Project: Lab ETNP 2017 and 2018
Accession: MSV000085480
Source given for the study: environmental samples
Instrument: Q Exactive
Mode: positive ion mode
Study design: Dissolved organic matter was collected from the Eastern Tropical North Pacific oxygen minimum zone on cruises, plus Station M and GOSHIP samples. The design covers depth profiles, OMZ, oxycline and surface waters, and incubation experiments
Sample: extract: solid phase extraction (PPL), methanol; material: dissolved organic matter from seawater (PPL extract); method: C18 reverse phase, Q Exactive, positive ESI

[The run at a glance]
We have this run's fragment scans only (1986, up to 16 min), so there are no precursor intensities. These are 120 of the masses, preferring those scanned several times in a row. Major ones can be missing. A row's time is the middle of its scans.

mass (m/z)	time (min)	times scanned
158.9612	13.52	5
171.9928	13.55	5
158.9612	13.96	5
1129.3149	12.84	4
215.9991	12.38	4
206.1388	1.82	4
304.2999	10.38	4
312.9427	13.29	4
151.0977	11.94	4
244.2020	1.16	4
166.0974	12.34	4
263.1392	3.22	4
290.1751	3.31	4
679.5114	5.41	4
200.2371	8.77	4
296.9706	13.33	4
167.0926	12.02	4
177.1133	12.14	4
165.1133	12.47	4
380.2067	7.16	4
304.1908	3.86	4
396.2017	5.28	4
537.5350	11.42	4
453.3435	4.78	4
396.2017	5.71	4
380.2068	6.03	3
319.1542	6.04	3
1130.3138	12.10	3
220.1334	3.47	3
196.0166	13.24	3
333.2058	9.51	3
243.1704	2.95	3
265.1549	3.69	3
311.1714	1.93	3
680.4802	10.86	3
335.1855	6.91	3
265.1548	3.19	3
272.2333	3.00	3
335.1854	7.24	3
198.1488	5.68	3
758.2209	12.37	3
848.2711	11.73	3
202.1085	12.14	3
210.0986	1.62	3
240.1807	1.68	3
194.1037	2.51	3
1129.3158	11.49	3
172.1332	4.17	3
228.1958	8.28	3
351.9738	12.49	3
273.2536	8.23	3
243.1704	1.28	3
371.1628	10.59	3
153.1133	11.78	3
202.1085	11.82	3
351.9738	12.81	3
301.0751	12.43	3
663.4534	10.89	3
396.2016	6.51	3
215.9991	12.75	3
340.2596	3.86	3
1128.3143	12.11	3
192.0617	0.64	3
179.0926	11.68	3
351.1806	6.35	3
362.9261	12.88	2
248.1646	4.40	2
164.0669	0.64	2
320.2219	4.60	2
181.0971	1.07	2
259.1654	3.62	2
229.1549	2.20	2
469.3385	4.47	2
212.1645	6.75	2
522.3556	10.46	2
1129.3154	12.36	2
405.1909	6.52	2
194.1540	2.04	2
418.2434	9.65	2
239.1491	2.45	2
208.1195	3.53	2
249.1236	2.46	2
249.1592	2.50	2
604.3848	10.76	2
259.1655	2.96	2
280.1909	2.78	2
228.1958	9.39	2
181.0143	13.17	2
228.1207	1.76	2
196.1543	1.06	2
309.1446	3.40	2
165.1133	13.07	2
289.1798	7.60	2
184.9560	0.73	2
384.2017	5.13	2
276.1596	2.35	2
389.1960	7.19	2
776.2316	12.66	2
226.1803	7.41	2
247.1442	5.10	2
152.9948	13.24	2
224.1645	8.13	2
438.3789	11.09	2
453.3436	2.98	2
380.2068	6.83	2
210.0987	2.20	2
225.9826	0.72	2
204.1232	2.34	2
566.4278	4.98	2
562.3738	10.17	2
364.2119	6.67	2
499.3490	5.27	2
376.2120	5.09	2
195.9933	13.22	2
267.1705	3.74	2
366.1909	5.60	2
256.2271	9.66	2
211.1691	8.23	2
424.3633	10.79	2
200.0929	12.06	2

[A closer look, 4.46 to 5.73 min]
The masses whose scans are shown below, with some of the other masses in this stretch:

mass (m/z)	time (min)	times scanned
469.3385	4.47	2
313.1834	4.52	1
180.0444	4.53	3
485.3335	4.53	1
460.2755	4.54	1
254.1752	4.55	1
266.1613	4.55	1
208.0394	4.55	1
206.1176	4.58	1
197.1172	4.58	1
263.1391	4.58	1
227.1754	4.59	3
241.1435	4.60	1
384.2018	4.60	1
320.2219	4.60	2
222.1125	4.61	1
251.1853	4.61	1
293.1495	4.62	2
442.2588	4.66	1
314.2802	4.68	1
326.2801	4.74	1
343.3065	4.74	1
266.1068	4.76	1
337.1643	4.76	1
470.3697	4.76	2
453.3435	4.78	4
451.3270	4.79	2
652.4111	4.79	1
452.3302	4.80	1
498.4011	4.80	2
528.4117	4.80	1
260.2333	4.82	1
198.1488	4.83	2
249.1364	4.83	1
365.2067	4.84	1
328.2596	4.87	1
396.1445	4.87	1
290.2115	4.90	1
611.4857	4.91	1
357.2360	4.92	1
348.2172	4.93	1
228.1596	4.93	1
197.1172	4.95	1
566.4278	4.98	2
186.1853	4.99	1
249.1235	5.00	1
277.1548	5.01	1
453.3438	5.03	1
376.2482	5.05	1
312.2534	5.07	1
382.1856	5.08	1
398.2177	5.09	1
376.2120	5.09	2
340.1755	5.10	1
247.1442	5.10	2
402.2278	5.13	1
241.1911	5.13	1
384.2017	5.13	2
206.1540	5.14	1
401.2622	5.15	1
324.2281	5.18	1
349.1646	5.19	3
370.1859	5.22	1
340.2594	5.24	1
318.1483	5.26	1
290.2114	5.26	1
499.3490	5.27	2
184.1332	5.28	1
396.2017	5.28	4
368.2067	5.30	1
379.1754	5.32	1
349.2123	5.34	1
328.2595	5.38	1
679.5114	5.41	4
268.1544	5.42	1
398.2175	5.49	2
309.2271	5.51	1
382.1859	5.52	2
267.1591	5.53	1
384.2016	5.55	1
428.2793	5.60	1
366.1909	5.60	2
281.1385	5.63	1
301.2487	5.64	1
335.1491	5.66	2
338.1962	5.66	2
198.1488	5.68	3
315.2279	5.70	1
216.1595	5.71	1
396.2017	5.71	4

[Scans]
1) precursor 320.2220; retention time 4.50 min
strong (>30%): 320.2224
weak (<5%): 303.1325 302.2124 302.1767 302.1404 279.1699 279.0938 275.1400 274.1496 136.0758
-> Ion formula probably C19H30NO3+.

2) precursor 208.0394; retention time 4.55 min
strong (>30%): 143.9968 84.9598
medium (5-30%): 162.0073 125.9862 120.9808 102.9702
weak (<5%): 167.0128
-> Likely calcium adduct ion: CaC7H10N3O2+. Estimated probability 0.80.

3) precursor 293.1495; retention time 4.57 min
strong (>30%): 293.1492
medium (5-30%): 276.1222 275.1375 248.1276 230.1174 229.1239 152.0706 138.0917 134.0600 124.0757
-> Ion C15H21N2O4+, likely [M+H]+ of C15H20N2O4; structure open. Estimated probability 0.71.
Candidates for C15H20N2O4 [M+H]+, with the chance of each:
Bripiodionen, CC(C)C1OC(=C2C(=O)C(CC(N)=O)N=C2O)C=CC1C 17%
Epiderstatin, CC1CC(C)C(O)=NC1=CC(=O)CC1CC(=O)N=C(O)C1 9%
something else 74%
Annotated peaks:
124.0757 C7H10NO+
134.0600 C8H8NO+
138.0917 C8H12NO+
152.0706 C8H10NO2+
230.1174 C14H16NO2+
248.1276 C14H18NO3+
276.1222 C15H18NO4+
293.1492 precursor

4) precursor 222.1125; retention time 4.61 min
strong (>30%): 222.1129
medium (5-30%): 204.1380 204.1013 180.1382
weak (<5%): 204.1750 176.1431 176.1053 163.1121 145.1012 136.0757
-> Ion formula probably C12H16NO3+.

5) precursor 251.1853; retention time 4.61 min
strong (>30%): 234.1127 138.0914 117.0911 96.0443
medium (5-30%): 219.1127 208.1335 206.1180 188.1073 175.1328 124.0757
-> Small ions: 138.0914 C8H12NO+, 124.0757 C7H10NO+, 117.0911 C6H13O2+, 96.0443 C5H6NO+. No formula scored well. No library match.

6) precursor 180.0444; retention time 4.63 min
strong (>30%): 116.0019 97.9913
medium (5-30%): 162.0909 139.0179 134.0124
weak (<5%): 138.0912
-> Likely calcium adduct ion: CaC6H10N3O+. Estimated probability 0.90.

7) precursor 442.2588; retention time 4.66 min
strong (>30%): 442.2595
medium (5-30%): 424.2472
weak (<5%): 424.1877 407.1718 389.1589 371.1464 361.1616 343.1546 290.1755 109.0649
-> Ion formula probably C26H36NO5+. Estimated probability 0.87.
Annotated peaks:
109.0649 C7H9O+
290.1755 C17H24NO3+
343.1546 C20H23O5+
424.2472 C26H34NO4+
442.2595 precursor

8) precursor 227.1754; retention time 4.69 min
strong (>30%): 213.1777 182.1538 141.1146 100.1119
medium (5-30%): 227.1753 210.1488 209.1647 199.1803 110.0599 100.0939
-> Tentatively 1,8-diazacyclotetradecane-2,7-dione, O=C1CCCCC(=O)NCCCCCCN1 (C12H22N2O2, [M+H]+). Estimated probability 0.56.
Candidates for C12H22N2O2 [M+H]+, with the chance of each:
1,8-diazacyclotetradecane-2,7-dione, O=C1CCCCC(=O)NCCCCCCN1 56%
something else 44%
Annotated peaks:
100.1119 C6H14N+
110.0599 C6H8NO+
182.1538 C11H20NO+
199.1803 C11H23N2O+
209.1647 C12H21N2O+
210.1488 C12H20NO2+
227.1753 precursor

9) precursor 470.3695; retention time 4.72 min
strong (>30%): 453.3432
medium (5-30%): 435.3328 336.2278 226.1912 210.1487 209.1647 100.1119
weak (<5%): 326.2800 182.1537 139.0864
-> Tentatively O=C1CCCCC(=O)NCCCCCCNC(=O)CCCCC(=O)NCCCCCCN1 (C24H44N4O4, [M+NH4]+). Estimated probability 0.68. Class: Lactams.
Candidates for C24H44N4O4 [M+NH4]+, with the chance of each:
O=C1CCCCC(=O)NCCCCCCNC(=O)CCCCC(=O)NCCCCCCN1 68%
something else 32%
Annotated peaks:
100.1119 C6H14N+
182.1537 C11H20NO+
209.1647 C12H21N2O+
210.1487 C12H20NO2+
226.1912 C12H24N3O+
435.3328 C24H43N4O3+
453.3432 C24H45N4O4+

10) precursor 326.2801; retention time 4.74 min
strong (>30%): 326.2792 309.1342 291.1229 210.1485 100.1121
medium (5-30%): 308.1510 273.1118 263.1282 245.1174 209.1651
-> Small ions: 100.1121 C6H14N+. No formula scored well. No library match.

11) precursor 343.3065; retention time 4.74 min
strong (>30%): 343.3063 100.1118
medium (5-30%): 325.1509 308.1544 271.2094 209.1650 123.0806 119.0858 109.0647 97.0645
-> Small ions: 123.0806 C8H11O+, 119.0858 C9H11+, 109.0647 C7H9O+, 100.1118 C6H14N+, 97.0645 C6H9O+. Ranked ion formulas (unconfirmed): C18H39N4O2+, score 0.10. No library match.

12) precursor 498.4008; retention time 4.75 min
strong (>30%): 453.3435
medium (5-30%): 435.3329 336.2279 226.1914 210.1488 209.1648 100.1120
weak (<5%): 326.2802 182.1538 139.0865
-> Precursor loses C2H7N to 453.3435. Small ions: 100.1120 C6H14N+. No formula scored well. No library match.

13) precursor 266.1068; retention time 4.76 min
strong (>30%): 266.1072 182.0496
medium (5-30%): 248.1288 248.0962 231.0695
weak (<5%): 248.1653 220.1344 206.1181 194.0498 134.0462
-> [M+H]+ of C11H15N5OS, probably CSc1nc(NCC=C(C)CO)c2[nH]cnc2n1. Estimated probability 0.77. Class: Imidazopyrimidines.
Candidates for C11H15N5OS [M+H]+, with the chance of each:
CSc1nc(NCC=C(C)CO)c2[nH]cnc2n1 77%
something else 23%
Annotated peaks:
182.0496 C6H8N5S+ (*Nc1nc(SC)nc2nc[nH]c12)
231.0695 C11H11N4S+
248.0962 C11H14N5S+
266.1072 precursor

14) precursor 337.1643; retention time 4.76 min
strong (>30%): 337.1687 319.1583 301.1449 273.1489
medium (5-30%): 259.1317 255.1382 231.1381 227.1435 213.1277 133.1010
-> Precursor loses CH2O2 + H2O to 273.1489. Small ions: 133.1010 C10H13+. No formula scored well. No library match.

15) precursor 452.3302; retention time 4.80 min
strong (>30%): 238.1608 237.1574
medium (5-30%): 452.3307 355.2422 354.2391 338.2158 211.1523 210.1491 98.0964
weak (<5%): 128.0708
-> Ion formula probably C24H43N4O4+. What was isolated is the M+1 isotope of that ion.

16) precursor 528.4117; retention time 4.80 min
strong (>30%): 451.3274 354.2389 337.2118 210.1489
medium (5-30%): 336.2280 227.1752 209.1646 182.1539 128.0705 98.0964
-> Small ions: 128.0705 C6H10NO2+, 98.0964 C6H12N+. No formula scored well. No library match.

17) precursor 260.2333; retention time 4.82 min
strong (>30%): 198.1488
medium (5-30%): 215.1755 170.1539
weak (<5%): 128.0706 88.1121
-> Precursor loses C2H7N to 215.1755. Small ions: 170.1539 C10H20NO+. Ranked ion formulas (unconfirmed): C13H30N3O2+, score 0.19. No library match.

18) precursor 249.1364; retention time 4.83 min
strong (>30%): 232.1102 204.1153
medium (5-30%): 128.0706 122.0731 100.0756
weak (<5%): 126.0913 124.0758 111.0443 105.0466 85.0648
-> Ion C11H22ClN2O2+, likely [M+H]+ of C11H21ClN2O2; structure open. Estimated probability 0.87.
Candidates for C11H21ClN2O2 [M+H]+, with the chance of each:
NC(=O)CCCCC(=O)NCCCCCCl (in silico) 21%
something else 79%
Annotated peaks:
100.0756 C5H10NO+
122.0731 C5H13ClN+
124.0758 C7H10NO+
128.0706 C6H10NO2+
204.1153 C10H19ClNO+
232.1102 C11H19ClNO2+

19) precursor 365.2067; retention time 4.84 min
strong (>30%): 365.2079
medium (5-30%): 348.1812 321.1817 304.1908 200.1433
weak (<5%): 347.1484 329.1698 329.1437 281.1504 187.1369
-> Composition C19H29N2O5+; not identified further. This scan alone may not settle the call. Estimated probability 0.96.
Annotated peaks:
200.1433 C14H18N+
281.1504 C14H21N2O4+
304.1908 C18H26NO3+
321.1817 C17H25N2O4+
348.1812 C19H26NO5+
365.2079 precursor

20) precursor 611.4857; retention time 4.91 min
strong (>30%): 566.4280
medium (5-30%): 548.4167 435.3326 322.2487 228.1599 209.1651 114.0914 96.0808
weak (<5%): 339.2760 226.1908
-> Precursor loses C2H7N to 566.4280. Small ions: 114.0914 C6H12NO+, 96.0808 C6H10N+. No formula scored well. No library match.

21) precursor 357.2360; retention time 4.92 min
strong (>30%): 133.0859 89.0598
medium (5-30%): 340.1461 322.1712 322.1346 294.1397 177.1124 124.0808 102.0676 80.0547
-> Small ions: 133.0859 C6H13O3+, 89.0598 C4H9O2+. No formula scored well. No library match.

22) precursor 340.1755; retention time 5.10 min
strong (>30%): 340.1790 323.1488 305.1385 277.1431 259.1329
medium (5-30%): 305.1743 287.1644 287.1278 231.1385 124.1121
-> Composition C17H26NO6+; not identified further. Estimated probability 1.00.
Annotated peaks:
231.1385 C15H19O2+
259.1329 C16H19O3+
277.1431 C16H21O4+
287.1278 C17H19O4+
305.1385 C17H21O5+
323.1488 C17H23O6+
340.1790 precursor

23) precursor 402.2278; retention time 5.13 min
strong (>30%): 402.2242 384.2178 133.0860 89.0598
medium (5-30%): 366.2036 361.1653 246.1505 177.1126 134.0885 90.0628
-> Precursor loses H2O to 384.2178. Small ions: 133.0860 C6H13O3+, 89.0598 C4H9O2+. No formula scored well. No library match.

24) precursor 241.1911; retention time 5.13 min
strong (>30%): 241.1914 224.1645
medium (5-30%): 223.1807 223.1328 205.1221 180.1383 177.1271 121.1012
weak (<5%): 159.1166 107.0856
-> Composition C13H25N2O2+; not identified further. Estimated probability 0.93.
Annotated peaks:
107.0856 C8H11+
121.1012 C9H13+
159.1166 C12H15+
177.1271 C12H17O+
180.1383 C11H18NO+
223.1807 C13H23N2O+
224.1645 C13H22NO2+
241.1914 precursor

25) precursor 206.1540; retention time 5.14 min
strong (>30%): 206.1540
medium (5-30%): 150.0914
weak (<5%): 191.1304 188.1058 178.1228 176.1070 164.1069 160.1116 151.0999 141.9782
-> Composition C13H20NO+; not identified further. Estimated probability 0.99.
Annotated peaks:
150.0914 C9H12NO+
151.0999 C9H13NO+•
160.1116 C11H14N+
164.1069 C10H14NO+
176.1070 C11H14NO+
178.1228 C11H16NO+
191.1304 C12H17NO+•
206.1540 precursor

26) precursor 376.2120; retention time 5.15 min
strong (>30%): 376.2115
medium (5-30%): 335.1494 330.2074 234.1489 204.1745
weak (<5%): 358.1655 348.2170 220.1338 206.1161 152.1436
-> Ion C21H30NO5+, likely [M+H]+ of C21H29NO5; structure open. Estimated probability 0.73.
Candidates for C21H29NO5 [M+H]+, with the chance of each:
CCC1C2C(CCCN3C(C4CCC(=O)O4)CCC23)OC12C=C(C)C(=O)O2 31%
CCCCC12C3CC4C5C(C)C(C6OC(=O)C(C)=C6O)OC5(O3)C1CCN42 (in silico) 3%
something else 66%
Annotated peaks:
152.1436 C10H18N+
204.1745 C14H22N+
220.1338 C13H18NO2+
234.1489 C14H20NO2+
330.2074 C20H28NO3+
348.2170 C20H30NO4+
376.2115 precursor

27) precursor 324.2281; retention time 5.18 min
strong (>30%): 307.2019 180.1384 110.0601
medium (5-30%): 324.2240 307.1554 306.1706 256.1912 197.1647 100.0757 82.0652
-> Composition C17H30N3O3+; not identified further. Estimated probability 0.94.
Annotated peaks:
82.0652 C5H8N+
100.0757 C5H10NO+
110.0601 C6H8NO+
180.1384 C11H18NO+
197.1647 C11H21N2O+
256.1912 C14H26NO3+
307.2019 C17H27N2O3+

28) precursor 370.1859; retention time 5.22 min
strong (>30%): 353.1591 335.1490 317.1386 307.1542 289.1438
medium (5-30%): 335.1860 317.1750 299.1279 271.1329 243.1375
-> Ion C18H28NO7+, likely [M+NH4]+ of C18H24O7; structure open. Estimated probability 0.96.
Annotated peaks:
243.1375 C16H19O2+
271.1329 C17H19O3+
289.1438 C17H21O4+
299.1279 C18H19O4+
307.1542 C17H23O5+
317.1386 C18H21O5+
335.1490 C18H23O6+
353.1591 C18H25O7+

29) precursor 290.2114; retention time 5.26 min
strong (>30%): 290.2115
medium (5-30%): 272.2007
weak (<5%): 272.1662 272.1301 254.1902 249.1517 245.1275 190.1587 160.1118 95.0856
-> Composition C18H28NO2+; not identified further. Estimated probability 0.99.
Annotated peaks:
95.0856 C7H11+
160.1118 C11H14N+
190.1587 C13H20N+
254.1902 C18H24N+
272.2007 C18H26NO+
290.2115 precursor

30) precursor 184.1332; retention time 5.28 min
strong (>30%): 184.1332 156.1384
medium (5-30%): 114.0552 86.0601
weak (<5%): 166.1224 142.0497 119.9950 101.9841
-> Composition C10H18NO2+; not identified further. Estimated probability 1.00.
Annotated peaks:
86.0601 C4H8NO+
114.0552 C5H8NO2+
156.1384 C9H18NO+
184.1332 precursor

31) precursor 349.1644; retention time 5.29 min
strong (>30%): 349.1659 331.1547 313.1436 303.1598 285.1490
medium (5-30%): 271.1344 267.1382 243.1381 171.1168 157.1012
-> Composition C19H25O6+; not identified further. Estimated probability 1.00.
Annotated peaks:
157.1012 C12H13+
171.1168 C13H15+
243.1381 C16H19O2+
267.1382 C18H19O2+
285.1490 C18H21O3+
303.1598 C18H23O4+
313.1436 C19H21O4+
331.1547 C19H23O5+
349.1659 precursor

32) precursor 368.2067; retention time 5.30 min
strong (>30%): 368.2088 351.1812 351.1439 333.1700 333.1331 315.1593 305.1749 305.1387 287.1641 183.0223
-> Ion C19H30NO6+, likely [M+NH4]+ of C19H26O6; structure open. Estimated probability 0.94.
Annotated peaks:
287.1641 C18H23O3+
305.1387 C17H21O5+
305.1749 C18H25O4+
315.1593 C19H23O4+
333.1700 C19H25O5+
351.1812 C19H27O6+
368.2088 precursor

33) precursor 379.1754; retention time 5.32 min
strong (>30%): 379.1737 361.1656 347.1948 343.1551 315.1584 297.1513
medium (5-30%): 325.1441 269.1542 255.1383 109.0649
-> Composition C20H27O7+; not identified further. Estimated probability 1.00.
Annotated peaks:
109.0649 C7H9O+
255.1383 C17H19O2+
269.1542 C18H21O2+
315.1584 C19H23O4+
325.1441 C20H21O4+
343.1551 C20H23O5+
361.1656 C20H25O6+
379.1737 precursor

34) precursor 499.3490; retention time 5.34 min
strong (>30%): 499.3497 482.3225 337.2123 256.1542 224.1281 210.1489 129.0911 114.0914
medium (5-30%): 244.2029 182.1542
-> Ion C25H47N4O6+, likely [M+H]+ of C25H46N4O6; structure open. Estimated probability 0.99. Class: Fatty Acyls.
Annotated peaks:
114.0914 C6H12NO+
129.0911 C7H13O2+
182.1542 C11H20NO+
210.1489 C12H20NO2+
224.1281 C12H18NO3+
244.2029 C12H26N3O2+
256.1542 C13H22NO4+
337.2123 C18H29N2O4+
482.3225 C25H44N3O6+
499.3497 precursor

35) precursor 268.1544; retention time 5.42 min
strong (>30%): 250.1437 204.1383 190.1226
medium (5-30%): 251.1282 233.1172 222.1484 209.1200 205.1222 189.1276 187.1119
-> Ion C14H22NO4+, likely [M+H]+ of C14H21NO4; structure open. Estimated probability 0.81.
Annotated peaks:
187.1119 C13H15O+
189.1276 C13H17O+
190.1226 C12H16NO+
204.1383 C13H18NO+
205.1222 C13H17O2+
222.1484 C13H20NO2+
233.1172 C14H17O3+
250.1437 C14H20NO3+
251.1282 C14H19O4+

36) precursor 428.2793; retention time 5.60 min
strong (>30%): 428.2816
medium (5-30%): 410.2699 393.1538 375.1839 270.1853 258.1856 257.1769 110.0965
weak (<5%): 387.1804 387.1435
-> Ion formula probably C26H38NO4+. Estimated probability 0.79.
Annotated peaks:
110.0965 C7H12N+
257.1769 C17H23NO+•
258.1856 C17H24NO+
270.1853 C18H24NO+
410.2699 C26H36NO3+
428.2816 precursor

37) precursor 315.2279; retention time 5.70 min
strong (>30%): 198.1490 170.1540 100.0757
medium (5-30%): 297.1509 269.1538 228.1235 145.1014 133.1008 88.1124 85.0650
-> Ion C16H31N2O4+, likely [M+H]+ of C16H30N2O4; structure open. Estimated probability 0.93.
Candidates for C16H30N2O4 [M+H]+, with the chance of each:
CCCCCNC(=O)CCCCC(=O)NCCCCC(=O)O (in silico) 11%
something else 89%
Annotated peaks:
85.0650 C5H9O+
88.1124 C5H14N+
100.0757 C5H10NO+
133.1008 C10H13+
145.1014 C11H13+
170.1540 C10H20NO+
198.1490 C11H20NO2+
228.1235 C11H18NO4+

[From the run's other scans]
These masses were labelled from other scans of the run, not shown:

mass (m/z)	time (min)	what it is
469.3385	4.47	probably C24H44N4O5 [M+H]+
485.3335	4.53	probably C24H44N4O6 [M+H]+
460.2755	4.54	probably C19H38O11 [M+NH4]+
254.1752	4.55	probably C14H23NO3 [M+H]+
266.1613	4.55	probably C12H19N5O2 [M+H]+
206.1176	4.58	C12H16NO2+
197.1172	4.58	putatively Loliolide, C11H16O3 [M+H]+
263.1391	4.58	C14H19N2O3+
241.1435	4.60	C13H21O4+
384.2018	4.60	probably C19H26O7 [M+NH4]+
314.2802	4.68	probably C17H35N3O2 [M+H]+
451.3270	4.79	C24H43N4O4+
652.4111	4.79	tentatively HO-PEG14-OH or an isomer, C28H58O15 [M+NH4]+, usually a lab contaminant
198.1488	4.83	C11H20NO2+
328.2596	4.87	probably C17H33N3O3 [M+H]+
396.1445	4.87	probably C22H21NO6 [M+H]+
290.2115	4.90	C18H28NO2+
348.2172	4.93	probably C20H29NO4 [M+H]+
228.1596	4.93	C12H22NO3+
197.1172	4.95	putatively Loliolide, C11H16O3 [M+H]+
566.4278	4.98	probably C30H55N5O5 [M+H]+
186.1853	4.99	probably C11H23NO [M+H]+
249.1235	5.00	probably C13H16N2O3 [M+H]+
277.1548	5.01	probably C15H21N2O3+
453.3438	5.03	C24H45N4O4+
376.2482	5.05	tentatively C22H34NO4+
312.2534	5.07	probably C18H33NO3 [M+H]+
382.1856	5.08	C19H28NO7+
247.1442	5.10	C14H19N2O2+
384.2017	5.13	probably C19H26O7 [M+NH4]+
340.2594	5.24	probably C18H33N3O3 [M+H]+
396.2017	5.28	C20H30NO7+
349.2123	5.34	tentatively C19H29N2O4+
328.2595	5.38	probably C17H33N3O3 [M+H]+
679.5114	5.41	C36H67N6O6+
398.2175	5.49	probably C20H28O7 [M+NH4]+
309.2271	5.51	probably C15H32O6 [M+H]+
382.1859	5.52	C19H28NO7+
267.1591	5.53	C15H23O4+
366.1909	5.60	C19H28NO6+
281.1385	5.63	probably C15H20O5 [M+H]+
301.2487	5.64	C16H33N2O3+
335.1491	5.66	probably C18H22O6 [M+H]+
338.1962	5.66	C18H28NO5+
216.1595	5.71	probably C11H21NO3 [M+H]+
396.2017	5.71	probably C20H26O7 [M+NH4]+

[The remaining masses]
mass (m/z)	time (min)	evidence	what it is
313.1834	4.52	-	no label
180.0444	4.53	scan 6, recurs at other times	probably a calcium adduct ion (perhaps background, or a peak's tail)
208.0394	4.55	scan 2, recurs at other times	probably a calcium adduct ion (perhaps background, or a peak's tail)
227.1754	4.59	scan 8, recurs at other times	tentatively 1,8-diazacyclotetradecane-2,7-dione, C12H22N2O2 [M+H]+, usually a lab contaminant (perhaps background, or a peak's tail)
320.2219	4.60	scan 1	tentatively C19H30NO3+
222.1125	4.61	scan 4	tentatively C12H16NO3+
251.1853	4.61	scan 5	no label
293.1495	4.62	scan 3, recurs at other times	probably C15H20N2O4 [M+H]+ (perhaps background, or a peak's tail)
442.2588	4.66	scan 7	tentatively C26H36NO5+
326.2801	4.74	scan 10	no label
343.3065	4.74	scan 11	no label
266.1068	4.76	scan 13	likely CSc1nc(NCC=C(C)CO)c2[nH]cnc2n1, C11H15N5OS [M+H]+
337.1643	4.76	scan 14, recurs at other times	no label (perhaps background, or a peak's tail)
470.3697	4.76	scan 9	tentatively O=C1CCCCC(=O)NCCCCCCNC(=O)CCCCC(=O)NCCCCCCN1, C24H44N4O4 [M+NH4]+, usually a lab contaminant
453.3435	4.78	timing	probably [M+H]+ of the molecule that gives 470.3697 (tentatively O=C1CCCCC(=O)NCCCCCCNC(=O)CCCCC(=O)NCCCCCCN1), usually a lab contaminant
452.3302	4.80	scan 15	perhaps an isotope peak of C24H43N4O4+
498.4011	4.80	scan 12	no label
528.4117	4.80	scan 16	no label
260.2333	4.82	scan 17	no label
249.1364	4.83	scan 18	probably C11H21ClN2O2 [M+H]+
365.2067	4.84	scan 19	probably C19H29N2O5+
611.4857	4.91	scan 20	no label
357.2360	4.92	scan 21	no label
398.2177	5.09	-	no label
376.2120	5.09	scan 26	probably C21H29NO5 [M+H]+
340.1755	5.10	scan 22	C17H26NO6+
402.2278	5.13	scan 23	no label
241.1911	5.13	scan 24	C13H25N2O2+
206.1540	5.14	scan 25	C13H20NO+
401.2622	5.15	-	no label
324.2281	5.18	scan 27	C17H30N3O3+
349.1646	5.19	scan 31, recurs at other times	C19H25O6+ (perhaps background, or a peak's tail)
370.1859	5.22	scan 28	probably C18H24O7 [M+NH4]+
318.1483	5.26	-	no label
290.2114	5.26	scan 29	C18H28NO2+
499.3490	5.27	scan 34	probably C25H46N4O6 [M+H]+
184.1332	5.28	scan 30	C10H18NO2+
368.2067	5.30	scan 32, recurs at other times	probably C19H26O6 [M+NH4]+ (perhaps background, or a peak's tail)
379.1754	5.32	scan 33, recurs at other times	C20H27O7+ (perhaps background, or a peak's tail)
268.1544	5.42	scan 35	probably C14H21NO4 [M+H]+
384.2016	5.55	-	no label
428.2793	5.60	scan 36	tentatively C26H38NO4+
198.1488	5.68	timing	probably [M+H-H2O]+ of the molecule that gives 216.1595 (C11H21NO3)
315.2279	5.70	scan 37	probably C16H30N2O4 [M+H]+

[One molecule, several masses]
- At 4.76 min, 2 masses probably come from one molecule, tentatively O=C1CCCCC(=O)NCCCCCCNC(=O)CCCCC(=O)NCCCCCCN1 (C24H44N4O4), usually a lab contaminant: 470.3697 [M+NH4]+ and 453.3435 [M+H]+.
- At 5.71 min, 2 masses probably come from one molecule, C11H21NO3: 216.1595 [M+H]+ and 198.1488 [M+H-H2O]+.